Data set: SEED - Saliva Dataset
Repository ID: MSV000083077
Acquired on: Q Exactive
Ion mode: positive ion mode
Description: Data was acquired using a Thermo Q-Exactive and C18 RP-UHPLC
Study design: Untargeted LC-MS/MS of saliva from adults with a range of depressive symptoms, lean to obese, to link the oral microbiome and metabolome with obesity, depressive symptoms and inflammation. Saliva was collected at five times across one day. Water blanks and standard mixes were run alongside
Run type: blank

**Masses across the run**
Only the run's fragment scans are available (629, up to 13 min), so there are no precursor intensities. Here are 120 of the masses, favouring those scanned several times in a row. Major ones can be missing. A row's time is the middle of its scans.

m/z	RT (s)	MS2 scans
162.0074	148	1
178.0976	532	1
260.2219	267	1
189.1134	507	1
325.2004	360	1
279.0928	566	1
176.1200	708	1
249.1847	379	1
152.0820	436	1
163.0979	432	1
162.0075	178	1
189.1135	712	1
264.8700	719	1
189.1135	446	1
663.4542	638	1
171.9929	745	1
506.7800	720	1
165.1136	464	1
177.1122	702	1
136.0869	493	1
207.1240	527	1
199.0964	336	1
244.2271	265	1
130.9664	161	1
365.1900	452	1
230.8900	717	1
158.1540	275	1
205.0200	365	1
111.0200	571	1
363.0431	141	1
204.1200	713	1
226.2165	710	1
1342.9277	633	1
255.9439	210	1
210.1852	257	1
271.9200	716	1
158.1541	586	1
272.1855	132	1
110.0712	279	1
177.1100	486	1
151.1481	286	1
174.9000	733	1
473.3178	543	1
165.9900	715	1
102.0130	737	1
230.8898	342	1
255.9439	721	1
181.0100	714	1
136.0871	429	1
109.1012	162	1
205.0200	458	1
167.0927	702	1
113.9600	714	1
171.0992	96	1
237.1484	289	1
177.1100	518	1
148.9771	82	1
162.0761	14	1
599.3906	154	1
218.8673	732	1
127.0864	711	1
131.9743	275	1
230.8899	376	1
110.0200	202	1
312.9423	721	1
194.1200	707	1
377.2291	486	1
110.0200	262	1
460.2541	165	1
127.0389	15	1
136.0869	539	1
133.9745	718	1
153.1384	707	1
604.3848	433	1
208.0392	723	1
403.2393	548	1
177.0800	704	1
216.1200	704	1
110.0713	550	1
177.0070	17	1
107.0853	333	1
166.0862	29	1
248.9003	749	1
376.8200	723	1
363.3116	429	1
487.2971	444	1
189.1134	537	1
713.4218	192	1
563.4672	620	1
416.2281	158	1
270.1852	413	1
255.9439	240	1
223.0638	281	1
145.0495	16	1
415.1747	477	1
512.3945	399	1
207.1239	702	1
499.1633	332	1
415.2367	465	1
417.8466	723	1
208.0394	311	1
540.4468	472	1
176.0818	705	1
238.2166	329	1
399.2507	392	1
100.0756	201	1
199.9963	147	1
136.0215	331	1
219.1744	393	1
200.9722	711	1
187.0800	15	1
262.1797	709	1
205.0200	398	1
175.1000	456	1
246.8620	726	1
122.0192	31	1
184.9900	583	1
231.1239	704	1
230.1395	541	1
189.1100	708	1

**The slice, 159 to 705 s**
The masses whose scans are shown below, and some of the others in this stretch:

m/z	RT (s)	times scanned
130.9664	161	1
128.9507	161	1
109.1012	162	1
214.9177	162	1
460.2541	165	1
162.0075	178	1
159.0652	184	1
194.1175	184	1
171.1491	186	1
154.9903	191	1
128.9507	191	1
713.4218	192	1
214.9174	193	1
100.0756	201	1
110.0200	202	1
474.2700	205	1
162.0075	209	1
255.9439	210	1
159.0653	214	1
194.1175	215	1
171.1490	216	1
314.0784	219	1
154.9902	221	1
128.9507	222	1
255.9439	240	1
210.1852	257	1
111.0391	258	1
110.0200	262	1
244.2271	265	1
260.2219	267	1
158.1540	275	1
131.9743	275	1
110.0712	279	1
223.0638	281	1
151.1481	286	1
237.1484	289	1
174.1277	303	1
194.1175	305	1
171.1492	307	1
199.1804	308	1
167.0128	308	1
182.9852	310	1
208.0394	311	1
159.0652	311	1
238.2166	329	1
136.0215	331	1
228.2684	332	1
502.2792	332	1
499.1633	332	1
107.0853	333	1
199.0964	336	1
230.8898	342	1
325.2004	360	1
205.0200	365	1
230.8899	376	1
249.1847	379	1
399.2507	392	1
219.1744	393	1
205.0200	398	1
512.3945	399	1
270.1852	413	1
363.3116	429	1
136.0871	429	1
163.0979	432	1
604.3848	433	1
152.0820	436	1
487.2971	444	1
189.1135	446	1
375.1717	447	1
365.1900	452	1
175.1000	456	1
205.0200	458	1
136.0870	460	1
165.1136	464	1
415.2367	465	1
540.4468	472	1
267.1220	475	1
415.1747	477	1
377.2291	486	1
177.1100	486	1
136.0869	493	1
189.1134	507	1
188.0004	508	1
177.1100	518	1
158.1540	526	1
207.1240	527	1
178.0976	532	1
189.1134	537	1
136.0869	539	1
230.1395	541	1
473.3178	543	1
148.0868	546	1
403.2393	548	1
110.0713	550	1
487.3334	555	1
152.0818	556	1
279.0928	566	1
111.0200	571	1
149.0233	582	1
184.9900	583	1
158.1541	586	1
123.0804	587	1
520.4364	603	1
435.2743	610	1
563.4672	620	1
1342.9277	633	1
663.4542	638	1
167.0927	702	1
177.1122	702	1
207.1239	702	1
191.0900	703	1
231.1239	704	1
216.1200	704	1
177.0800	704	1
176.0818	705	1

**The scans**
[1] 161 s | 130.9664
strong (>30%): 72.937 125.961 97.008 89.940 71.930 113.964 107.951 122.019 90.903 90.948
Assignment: Likely iron adduct ion: FeC2H5NO2+.

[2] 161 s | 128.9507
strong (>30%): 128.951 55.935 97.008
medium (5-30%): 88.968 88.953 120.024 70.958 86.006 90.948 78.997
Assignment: Likely inorganic or metal-containing ion.

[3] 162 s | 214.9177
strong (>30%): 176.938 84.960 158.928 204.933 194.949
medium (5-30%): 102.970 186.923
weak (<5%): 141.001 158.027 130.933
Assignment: Likely inorganic or metal-containing ion.

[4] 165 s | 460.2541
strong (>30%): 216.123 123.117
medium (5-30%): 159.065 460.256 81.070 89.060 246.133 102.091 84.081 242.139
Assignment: Tentative composition C22H38NO9+.
Fragment ions:
  81.070 C6H9+
  84.081 C5H10N+
  89.060 C4H9O2+
  102.091 C5H12NO+
  123.117 C9H15+
  159.065 C7H11O4+
  216.123 C10H18NO4+
  242.139 C12H20NO4+
  246.133 C11H20NO5+
  460.256 C22H38NO9+ precursor

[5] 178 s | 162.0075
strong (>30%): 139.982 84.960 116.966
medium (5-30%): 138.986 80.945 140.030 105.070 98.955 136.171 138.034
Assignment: Likely inorganic or metal-containing ion.

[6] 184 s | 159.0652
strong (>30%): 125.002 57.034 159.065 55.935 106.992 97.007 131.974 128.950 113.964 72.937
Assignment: Tentative composition C7H11O4+. This scan alone may not settle the call. Some main peaks are unassigned, so the spectrum may be mixed.

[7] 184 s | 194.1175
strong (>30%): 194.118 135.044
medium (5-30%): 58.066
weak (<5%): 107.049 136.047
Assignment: [M]+ of C11H16NO2; best candidate, uncertain: (4-carboxyphenyl)methyl-trimethylazanium, C[N+](C)(C)Cc1ccc(C(=O)O)cc1.
Fragment ions:
  58.066 C3H8N+
  107.049 C7H7O+ (loss of C4H9NO)
  135.044 C8H7O2+ (loss of C3H9N)
  194.118 C11H16NO2+ precursor
Structure candidates for C11H16NO2 [M]+, most likely first:
  (4-carboxyphenyl)methyl-trimethylazanium, C[N+](C)(C)Cc1ccc(C(=O)O)cc1, p=0.58
  (3-carboxyphenyl)methyl-trimethylazanium, C[N+](C)(C)Cc1cccc(C(=O)O)c1, p=0.06
  not listed, p=0.36

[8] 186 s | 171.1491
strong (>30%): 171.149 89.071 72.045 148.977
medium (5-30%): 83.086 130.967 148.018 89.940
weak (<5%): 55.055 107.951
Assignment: Ion C9H19N2O+, likely [M+H]+ of C9H18N2O; structure open.
Fragment ions:
  55.055 C4H7+
  72.045 C3H6NO+ (loss of C6H13N)
  83.086 C6H11+ (loss of C3H8N2O)
  89.071 C3H9N2O+ (loss of C6H10)
  171.149 C9H19N2O+ precursor
Structure candidates for C9H18N2O [M+H]+, most likely first:
  3-Cyclohexyl-1,1-dimethylurea, CN(C)C(=O)NC1CCCCC1, p=0.50
  not listed, p=0.50

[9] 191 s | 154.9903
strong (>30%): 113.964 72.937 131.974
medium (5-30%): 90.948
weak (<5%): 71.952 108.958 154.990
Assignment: Likely inorganic or metal-containing ion.

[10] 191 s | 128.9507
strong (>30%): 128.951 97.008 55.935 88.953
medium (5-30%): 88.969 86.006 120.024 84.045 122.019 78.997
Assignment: Likely inorganic or metal-containing ion.

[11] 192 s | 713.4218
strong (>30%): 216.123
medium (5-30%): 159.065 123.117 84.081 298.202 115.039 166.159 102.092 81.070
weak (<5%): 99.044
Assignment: Tentative composition C36H61N2O12+.
Fragment ions:
  81.070 C6H9+
  84.081 C5H10N+
  102.092 C5H12NO+
  115.039 C5H7O3+
  123.117 C9H15+
  159.065 C7H11O4+
  166.159 C11H20N+
  216.123 C10H18NO4+
  298.202 C16H28NO4+

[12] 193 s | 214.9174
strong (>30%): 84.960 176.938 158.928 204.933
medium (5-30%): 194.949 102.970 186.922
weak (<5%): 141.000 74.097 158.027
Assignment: Likely inorganic or metal-containing ion.

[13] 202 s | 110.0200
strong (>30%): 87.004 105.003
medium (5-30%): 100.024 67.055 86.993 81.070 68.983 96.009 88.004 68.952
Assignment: Likely inorganic or metal-containing ion.

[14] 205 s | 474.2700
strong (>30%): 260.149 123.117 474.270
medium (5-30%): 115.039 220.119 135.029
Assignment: Composition C23H40NO9+; not identified further. This scan alone may not settle the call.
Fragment ions:
  115.039 C5H7O3+
  123.117 C9H15+
  135.029 C4H7O5+
  260.149 C12H22NO5+
  474.270 C23H40NO9+ precursor

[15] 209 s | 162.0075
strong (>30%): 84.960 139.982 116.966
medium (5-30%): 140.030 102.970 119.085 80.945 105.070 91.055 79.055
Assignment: Likely inorganic or metal-containing ion.

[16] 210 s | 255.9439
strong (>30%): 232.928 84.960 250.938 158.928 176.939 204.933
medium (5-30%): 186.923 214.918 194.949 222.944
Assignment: Likely inorganic or metal-containing ion.

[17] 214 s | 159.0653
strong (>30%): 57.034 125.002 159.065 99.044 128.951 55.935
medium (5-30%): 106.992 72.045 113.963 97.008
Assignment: Tentative composition C7H11O4+.

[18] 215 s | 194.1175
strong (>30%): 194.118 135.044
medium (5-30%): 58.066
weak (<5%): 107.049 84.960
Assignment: [M]+ of C11H16NO2; best candidate, uncertain: (4-carboxyphenyl)methyl-trimethylazanium, C[N+](C)(C)Cc1ccc(C(=O)O)cc1.
Fragment ions:
  58.066 C3H8N+
  107.049 C7H7O+ (loss of C4H9NO)
  135.044 C8H7O2+ (loss of C3H9N)
  194.118 C11H16NO2+ precursor
Structure candidates for C11H16NO2 [M]+, most likely first:
  (4-carboxyphenyl)methyl-trimethylazanium, C[N+](C)(C)Cc1ccc(C(=O)O)cc1, p=0.58
  (3-carboxyphenyl)methyl-trimethylazanium, C[N+](C)(C)Cc1cccc(C(=O)O)c1, p=0.06
  not listed, p=0.36

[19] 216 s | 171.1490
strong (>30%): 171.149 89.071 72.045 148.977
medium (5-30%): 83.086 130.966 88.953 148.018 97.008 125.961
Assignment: Ion C9H19N2O+, likely [M+H]+ of C9H18N2O; structure open.
Fragment ions:
  72.045 C3H6NO+ (loss of C6H13N)
  83.086 C6H11+ (loss of C3H8N2O)
  89.071 C3H9N2O+ (loss of C6H10)
  171.149 C9H19N2O+ precursor
Structure candidates for C9H18N2O [M+H]+, most likely first:
  3-Cyclohexyl-1,1-dimethylurea, CN(C)C(=O)NC1CCCCC1, p=0.49
  not listed, p=0.51

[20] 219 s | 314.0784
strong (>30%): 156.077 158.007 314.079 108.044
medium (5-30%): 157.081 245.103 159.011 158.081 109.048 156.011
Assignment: By mass alone: 158.081 C7H12NO3+, 156.077 C6H10N3O2+, 108.044 C6H6NO+.

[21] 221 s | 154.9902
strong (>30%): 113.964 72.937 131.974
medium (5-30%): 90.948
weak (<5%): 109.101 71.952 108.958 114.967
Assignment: Likely inorganic or metal-containing ion.

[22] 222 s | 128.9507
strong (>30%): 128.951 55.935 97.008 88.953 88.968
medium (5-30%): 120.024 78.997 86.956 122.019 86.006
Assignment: Likely inorganic or metal-containing ion.

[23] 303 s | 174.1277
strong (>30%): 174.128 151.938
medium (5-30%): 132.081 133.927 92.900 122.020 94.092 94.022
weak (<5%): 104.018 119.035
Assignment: Tentative composition C12H16N+.

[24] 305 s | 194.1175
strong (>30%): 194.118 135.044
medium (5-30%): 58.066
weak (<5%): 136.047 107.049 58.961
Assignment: [M]+ of C11H16NO2; best candidate, uncertain: (4-carboxyphenyl)methyl-trimethylazanium, C[N+](C)(C)Cc1ccc(C(=O)O)cc1.
Fragment ions:
  58.066 C3H8N+
  135.044 C8H7O2+ (loss of C3H9N)
  194.118 C11H16NO2+ precursor
Structure candidates for C11H16NO2 [M]+, most likely first:
  (4-carboxyphenyl)methyl-trimethylazanium, C[N+](C)(C)Cc1ccc(C(=O)O)cc1, p=0.58
  (3-carboxyphenyl)methyl-trimethylazanium, C[N+](C)(C)Cc1cccc(C(=O)O)c1, p=0.06
  not listed, p=0.36

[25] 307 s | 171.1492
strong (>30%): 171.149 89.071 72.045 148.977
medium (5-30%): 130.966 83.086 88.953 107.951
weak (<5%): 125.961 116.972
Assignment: [M+H]+ of C9H18N2O; best candidate, uncertain: 3-Cyclohexyl-1,1-dimethylurea, CN(C)C(=O)NC1CCCCC1.
Fragment ions:
  72.045 C3H6NO+ (loss of C6H13N)
  83.086 C6H11+ (loss of C3H8N2O)
  89.071 C3H9N2O+ (loss of C6H10)
  171.149 C9H19N2O+ precursor
Structure candidates for C9H18N2O [M+H]+, most likely first:
  3-Cyclohexyl-1,1-dimethylurea, CN(C)C(=O)NC1CCCCC1, p=0.58
  not listed, p=0.42

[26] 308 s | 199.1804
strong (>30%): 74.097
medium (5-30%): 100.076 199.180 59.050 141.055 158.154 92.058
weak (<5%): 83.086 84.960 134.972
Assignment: Ion C11H23N2O+, likely [M+H]+ of C11H22N2O; structure open. Class: Organic carbonic acids and derivatives.
Fragment ions:
  59.050 C3H7O+
  74.097 C4H12N+
  83.086 C6H11+
  100.076 C5H10NO+ (loss of C6H13N)
  158.154 C9H20NO+ (loss of C2H3N)
  199.180 C11H23N2O+ precursor
Structure candidates for C11H22N2O [M+H]+, most likely first:
  3-cyclohexyl-1,1-diethylurea, CCN(CC)C(=O)NC1CCCCC1, p=0.51
  not listed, p=0.49

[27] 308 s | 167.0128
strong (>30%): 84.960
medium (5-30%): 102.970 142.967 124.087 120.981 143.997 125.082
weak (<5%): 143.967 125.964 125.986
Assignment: Likely calcium adduct ion: CaC5H7N2O2+.

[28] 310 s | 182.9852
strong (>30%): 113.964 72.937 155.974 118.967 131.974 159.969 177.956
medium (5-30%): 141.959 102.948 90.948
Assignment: Likely inorganic or metal-containing ion.

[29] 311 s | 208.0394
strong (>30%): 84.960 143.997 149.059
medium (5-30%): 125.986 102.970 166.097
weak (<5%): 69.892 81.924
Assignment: Likely inorganic or metal-containing ion.

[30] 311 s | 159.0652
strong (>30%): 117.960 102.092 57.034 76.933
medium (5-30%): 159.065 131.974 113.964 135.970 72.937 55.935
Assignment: Tentative composition C7H11O4+. This scan alone may not settle the call.

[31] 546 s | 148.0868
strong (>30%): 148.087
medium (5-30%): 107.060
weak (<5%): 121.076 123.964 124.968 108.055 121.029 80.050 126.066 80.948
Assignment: Composition C8H10N3+; not identified further.
Fragment ions:
  80.050 C5H6N+ (loss of C3H4N2)
  107.060 C6H7N2+ (loss of C2H3N)
  108.055 C5H6N3+ (loss of C3H4)
  121.076 C7H9N2+ (loss of HCN)
  148.087 C8H10N3+ precursor

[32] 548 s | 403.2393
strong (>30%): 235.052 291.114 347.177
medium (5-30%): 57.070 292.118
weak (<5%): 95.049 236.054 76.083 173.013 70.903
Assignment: Ion C24H36O3P+, likely [M+H]+ of C24H35O3P; structure open. Class: Benzene and substituted derivatives.
Fragment ions:
  57.070 C4H9+
  235.052 C12H12O3P+
  291.114 C16H20O3P+
  347.177 C20H28O3P+ (loss of C4H8)
Structure candidates for C24H35O3P [M+H]+, most likely first:
  CC(C)(C)c1ccc(OP(O)Oc2ccc(C(C)(C)C)cc2C(C)(C)C)cc1, p=0.12
  CC(C)(C)c1ccc(OP(O)Oc2ccccc2C(C)(C)C)c(C(C)(C)C)c1, p=0.09
  CCCCOP(Oc1ccc(C(C)(C)C)cc1)Oc1ccc(C(C)(C)C)cc1 (in silico), p=0.04
  not listed, p=0.75

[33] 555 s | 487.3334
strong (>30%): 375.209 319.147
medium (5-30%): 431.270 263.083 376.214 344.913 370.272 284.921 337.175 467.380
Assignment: Ion C30H48O3P+, likely [M+H]+ of C30H47O3P; structure open. Class: Benzene and substituted derivatives.
Fragment ions:
  263.083 C14H16O3P+
  319.147 C18H24O3P+
  375.209 C22H32O3P+
  431.270 C26H40O3P+ (loss of C4H8)
Structure candidates for C30H47O3P [M+H]+, most likely first:
  CCP(=O)(Oc1ccc(C(C)(C)C)cc1C(C)(C)C)Oc1ccc(C(C)(C)C)cc1C(C)(C)C (in silico), p=0.08
  bis(2,4-ditert-butyl-6-methylphenyl) hydrogen phosphite, Cc1cc(C(C)(C)C)cc(C(C)(C)C)c1OP(O)Oc1c(C)cc(C(C)(C)C)cc1C(C)(C)C, p=0.06
  bis(2,4-ditert-butylphenyl) ethyl phosphite, CCOP(Oc1ccc(C(C)(C)C)cc1C(C)(C)C)Oc1ccc(C(C)(C)C)cc1C(C)(C)C, p=0.04
  bis(2,6-ditert-butyl-4-methylphenyl) hydrogen phosphite, Cc1cc(C(C)(C)C)c(OP(O)Oc2c(C(C)(C)C)cc(C)cc2C(C)(C)C)c(C(C)(C)C)c1, p=0.04
  not listed, p=0.78

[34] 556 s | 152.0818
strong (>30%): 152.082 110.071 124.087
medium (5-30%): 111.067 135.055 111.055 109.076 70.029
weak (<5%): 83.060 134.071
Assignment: Composition C7H10N3O+; not identified further.
Fragment ions:
  70.029 C3H4NO+ (loss of C4H6N2)
  83.060 C4H7N2+ (loss of C3H3NO)
  109.076 C6H9N2+ (loss of HNCO)
  110.071 C5H8N3+ (loss of C2H2O)
  111.055 C5H7N2O+ (loss of C2H3N)
  124.087 C6H10N3+ (loss of CO)
  134.071 C7H8N3+ (loss of H2O)
  135.055 C7H7N2O+ (loss of NH3)
  152.082 C7H10N3O+ precursor

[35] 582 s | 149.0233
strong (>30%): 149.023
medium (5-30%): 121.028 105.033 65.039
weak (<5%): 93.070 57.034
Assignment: Composition C8H5O3+; not identified further.
Fragment ions:
  65.039 C5H5+ (loss of C3O3)
  105.033 C7H5O+ (loss of CO2)
  121.028 C7H5O2+ (loss of CO)
  149.023 C8H5O3+ precursor

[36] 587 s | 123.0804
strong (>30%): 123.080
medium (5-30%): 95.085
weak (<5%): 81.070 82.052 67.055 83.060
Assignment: Composition C8H11O+; not identified further.
Fragment ions:
  67.055 C5H7+ (loss of C3H4O)
  81.070 C6H9+ (loss of C2H2O)
  95.085 C7H11+ (loss of CO)
  123.080 C8H11O+ precursor

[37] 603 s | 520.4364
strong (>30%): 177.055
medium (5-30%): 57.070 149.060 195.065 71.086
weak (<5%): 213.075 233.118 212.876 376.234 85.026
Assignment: Ion C32H58NO4+, likely [M+NH4]+ of C32H54O4; structure open.
Fragment ions:
  57.070 C4H9+
  71.086 C5H11+
  149.060 C9H9O2+
  177.055 C10H9O3+
  195.065 C10H11O4+

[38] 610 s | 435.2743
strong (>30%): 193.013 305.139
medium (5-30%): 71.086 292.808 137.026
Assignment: Ion C25H39O6+, likely [M+H]+ of C25H38O6; structure open. Class: Benzene and substituted derivatives.
Fragment ions:
  71.086 C5H11+
  193.013 C9H5O5+
  305.139 C17H21O5+
Structure candidates for C25H38O6 [M+H]+, most likely first:
  2,5-bis(2-ethylhexoxycarbonyl)benzoic acid, CCCCC(CC)COC(=O)c1ccc(C(=O)OCC(CC)CCCC)c(C(=O)O)c1, p=0.10
  2,4-Di-(2-ethylhexyl) trimellitate, CCCCC(CC)COC(=O)c1ccc(C(=O)O)c(C(=O)OCC(CC)CCCC)c1, p=0.06
  3,4-bis(2-ethylhexoxycarbonyl)benzoic acid, CCCCC(CC)COC(=O)c1ccc(C(=O)O)cc1C(=O)OCC(CC)CCCC, p=0.06
  2,5-bis(octoxycarbonyl)benzoic acid, CCCCCCCCOC(=O)c1ccc(C(=O)OCCCCCCCC)c(C(=O)O)c1, p=0.04
  not listed, p=0.74

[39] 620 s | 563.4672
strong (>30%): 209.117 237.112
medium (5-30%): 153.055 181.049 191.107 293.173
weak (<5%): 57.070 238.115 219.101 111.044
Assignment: Composition C35H63O5+; not identified further.
Fragment ions:
  153.055 C8H9O3+
  181.049 C9H9O4+
  191.107 C12H15O2+
  209.117 C12H17O3+
  237.112 C13H17O4+

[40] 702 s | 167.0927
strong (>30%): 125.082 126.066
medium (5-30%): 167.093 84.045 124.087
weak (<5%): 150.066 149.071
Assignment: Composition C7H11N4O+; not identified further. Class: Organonitrogen compounds.
Fragment ions:
  84.045 C4H6NO+ (loss of C3H5N3)
  124.087 C6H10N3+ (loss of HNCO)
  125.082 C5H9N4+ (loss of C2H2O)
  126.066 C5H8N3O+ (loss of C2H3N)
  150.066 C7H8N3O+ (loss of NH3)
  167.093 C7H11N4O+ precursor

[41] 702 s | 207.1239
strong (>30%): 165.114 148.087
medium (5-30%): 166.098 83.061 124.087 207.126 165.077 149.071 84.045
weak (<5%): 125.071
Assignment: Composition C10H15N4O+; not identified further.
Fragment ions:
  83.061 C4H7N2+
  84.045 C4H6NO+
  124.087 C6H10N3+ (loss of C4H5NO)
  125.071 C6H9N2O+ (loss of C4H6N2)
  148.087 C8H10N3+ (loss of C2H5NO)
  149.071 C8H9N2O+ (loss of C2H6N2)
  165.077 C7H9N4O+ (loss of C3H6)
  165.114 C8H13N4+ (loss of C2H2O)
  166.098 C8H12N3O+ (loss of C2H3N)
  207.126 C10H15N4O+ precursor

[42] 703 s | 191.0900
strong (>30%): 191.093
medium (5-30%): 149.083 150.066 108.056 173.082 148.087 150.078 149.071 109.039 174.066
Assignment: Composition C9H11N4O+; not identified further.
Fragment ions:
  108.056 C5H6N3+ (loss of C4H5NO)
  109.039 C5H5N2O+ (loss of C4H6N2)
  148.087 C8H10N3+ (loss of HNCO)
  149.071 C8H9N2O+ (loss of CH2N2)
  149.083 C7H9N4+ (loss of C2H2O)
  150.066 C7H8N3O+ (loss of C2H3N)
  173.082 C9H9N4+ (loss of H2O)
  174.066 C9H8N3O+ (loss of NH3)
  191.093 C9H11N4O+ precursor

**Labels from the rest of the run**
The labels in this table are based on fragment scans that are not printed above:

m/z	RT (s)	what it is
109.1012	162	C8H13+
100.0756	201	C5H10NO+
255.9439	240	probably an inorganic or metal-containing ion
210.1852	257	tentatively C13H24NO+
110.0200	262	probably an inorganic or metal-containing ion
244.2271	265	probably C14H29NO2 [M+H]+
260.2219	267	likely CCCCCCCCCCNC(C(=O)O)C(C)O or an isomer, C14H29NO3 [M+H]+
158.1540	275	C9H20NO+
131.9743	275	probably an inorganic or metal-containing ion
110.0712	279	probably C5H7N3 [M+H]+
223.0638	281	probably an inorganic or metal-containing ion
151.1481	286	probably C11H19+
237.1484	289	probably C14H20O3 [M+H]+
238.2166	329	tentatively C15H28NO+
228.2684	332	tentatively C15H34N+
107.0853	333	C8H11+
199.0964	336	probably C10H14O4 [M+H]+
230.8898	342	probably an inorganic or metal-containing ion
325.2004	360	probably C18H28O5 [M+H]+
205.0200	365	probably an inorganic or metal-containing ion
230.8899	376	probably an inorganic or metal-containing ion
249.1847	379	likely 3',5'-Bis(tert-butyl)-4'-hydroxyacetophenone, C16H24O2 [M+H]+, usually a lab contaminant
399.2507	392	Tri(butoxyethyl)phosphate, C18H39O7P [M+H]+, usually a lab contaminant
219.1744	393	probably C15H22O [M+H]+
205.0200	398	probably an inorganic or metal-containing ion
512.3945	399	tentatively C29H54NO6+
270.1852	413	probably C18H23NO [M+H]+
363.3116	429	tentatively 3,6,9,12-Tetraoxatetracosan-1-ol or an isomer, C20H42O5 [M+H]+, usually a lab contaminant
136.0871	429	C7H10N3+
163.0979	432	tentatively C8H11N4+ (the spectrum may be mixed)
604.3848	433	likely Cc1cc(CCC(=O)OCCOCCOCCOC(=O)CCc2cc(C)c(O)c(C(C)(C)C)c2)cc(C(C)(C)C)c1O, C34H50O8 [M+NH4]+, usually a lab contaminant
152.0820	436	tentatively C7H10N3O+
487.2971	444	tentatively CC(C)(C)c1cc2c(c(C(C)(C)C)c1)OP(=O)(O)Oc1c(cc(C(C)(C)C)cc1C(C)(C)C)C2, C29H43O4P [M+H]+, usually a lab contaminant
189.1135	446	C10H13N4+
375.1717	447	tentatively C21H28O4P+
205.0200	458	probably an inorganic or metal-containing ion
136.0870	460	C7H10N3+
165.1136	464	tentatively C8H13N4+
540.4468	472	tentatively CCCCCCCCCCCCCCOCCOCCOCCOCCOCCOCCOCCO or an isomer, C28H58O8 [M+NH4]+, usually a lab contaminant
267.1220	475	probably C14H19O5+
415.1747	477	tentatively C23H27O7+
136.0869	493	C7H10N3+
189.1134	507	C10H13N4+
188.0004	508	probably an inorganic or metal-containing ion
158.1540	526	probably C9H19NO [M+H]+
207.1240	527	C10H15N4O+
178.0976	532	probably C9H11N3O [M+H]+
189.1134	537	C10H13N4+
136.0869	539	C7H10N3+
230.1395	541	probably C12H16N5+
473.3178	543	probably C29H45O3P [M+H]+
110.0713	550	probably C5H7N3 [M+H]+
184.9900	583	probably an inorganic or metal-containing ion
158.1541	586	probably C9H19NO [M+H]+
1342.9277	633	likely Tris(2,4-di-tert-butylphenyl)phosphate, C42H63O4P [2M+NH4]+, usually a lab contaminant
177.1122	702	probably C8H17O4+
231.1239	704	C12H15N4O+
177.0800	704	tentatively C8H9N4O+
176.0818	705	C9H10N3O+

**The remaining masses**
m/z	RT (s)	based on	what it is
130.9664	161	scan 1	probably an iron adduct ion
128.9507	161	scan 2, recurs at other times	probably an inorganic or metal-containing ion (perhaps background, or a peak's tail)
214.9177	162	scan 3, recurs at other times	probably an inorganic or metal-containing ion (perhaps background, or a peak's tail)
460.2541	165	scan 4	tentatively C22H38NO9+
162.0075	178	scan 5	probably an inorganic or metal-containing ion
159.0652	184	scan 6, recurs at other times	tentatively C7H11O4+ (the spectrum may be mixed) (perhaps background, or a peak's tail)
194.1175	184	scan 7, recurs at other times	tentatively (4-carboxyphenyl)methyl-trimethylazanium, C11H16NO2 [M]+, usually a lab contaminant (perhaps background, or a peak's tail)
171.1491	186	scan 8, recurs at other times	probably C9H18N2O [M+H]+ (perhaps background, or a peak's tail)
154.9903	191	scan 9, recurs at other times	probably an inorganic or metal-containing ion (perhaps background, or a peak's tail)
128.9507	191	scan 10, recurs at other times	probably an inorganic or metal-containing ion (perhaps background, or a peak's tail)
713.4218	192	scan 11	tentatively C36H61N2O12+
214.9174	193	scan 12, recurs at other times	probably an inorganic or metal-containing ion (perhaps background, or a peak's tail)
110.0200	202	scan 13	probably an inorganic or metal-containing ion
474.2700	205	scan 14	probably C23H40NO9+
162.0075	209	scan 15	probably an inorganic or metal-containing ion
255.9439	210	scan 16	probably an inorganic or metal-containing ion
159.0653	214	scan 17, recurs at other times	tentatively C7H11O4+ (perhaps background, or a peak's tail)
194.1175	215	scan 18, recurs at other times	tentatively (4-carboxyphenyl)methyl-trimethylazanium, C11H16NO2 [M]+, usually a lab contaminant (perhaps background, or a peak's tail)
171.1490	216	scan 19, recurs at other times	probably C9H18N2O [M+H]+ (perhaps background, or a peak's tail)
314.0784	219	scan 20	unknown
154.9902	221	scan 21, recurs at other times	probably an inorganic or metal-containing ion (perhaps background, or a peak's tail)
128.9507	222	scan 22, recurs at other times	probably an inorganic or metal-containing ion (perhaps background, or a peak's tail)
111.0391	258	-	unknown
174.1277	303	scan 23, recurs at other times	tentatively C12H16N+ (perhaps background, or a peak's tail)
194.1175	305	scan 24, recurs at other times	tentatively (4-carboxyphenyl)methyl-trimethylazanium, C11H16NO2 [M]+, usually a lab contaminant (perhaps background, or a peak's tail)
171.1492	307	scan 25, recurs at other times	tentatively 3-Cyclohexyl-1,1-dimethylurea, C9H18N2O [M+H]+ (perhaps background, or a peak's tail)
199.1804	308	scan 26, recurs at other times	probably C11H22N2O [M+H]+ (perhaps background, or a peak's tail)
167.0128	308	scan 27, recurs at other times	probably a calcium adduct ion (perhaps background, or a peak's tail)
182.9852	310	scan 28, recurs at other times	probably an inorganic or metal-containing ion (perhaps background, or a peak's tail)
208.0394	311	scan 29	probably an inorganic or metal-containing ion
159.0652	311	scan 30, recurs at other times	tentatively C7H11O4+ (perhaps background, or a peak's tail)
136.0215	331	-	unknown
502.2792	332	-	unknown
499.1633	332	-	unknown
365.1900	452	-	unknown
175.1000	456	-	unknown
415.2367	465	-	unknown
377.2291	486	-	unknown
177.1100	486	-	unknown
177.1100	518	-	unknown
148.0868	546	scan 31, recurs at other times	C8H10N3+ (perhaps background, or a peak's tail)
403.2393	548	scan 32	probably C24H35O3P [M+H]+
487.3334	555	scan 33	probably C30H47O3P [M+H]+
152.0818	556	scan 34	C7H10N3O+
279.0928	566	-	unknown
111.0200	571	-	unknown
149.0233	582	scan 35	C8H5O3+
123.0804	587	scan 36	C8H11O+
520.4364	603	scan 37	probably C32H54O4 [M+NH4]+
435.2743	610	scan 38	probably C25H38O6 [M+H]+
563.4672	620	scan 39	C35H63O5+
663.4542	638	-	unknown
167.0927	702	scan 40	C7H11N4O+
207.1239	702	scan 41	C10H15N4O+
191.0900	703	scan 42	C9H11N4O+
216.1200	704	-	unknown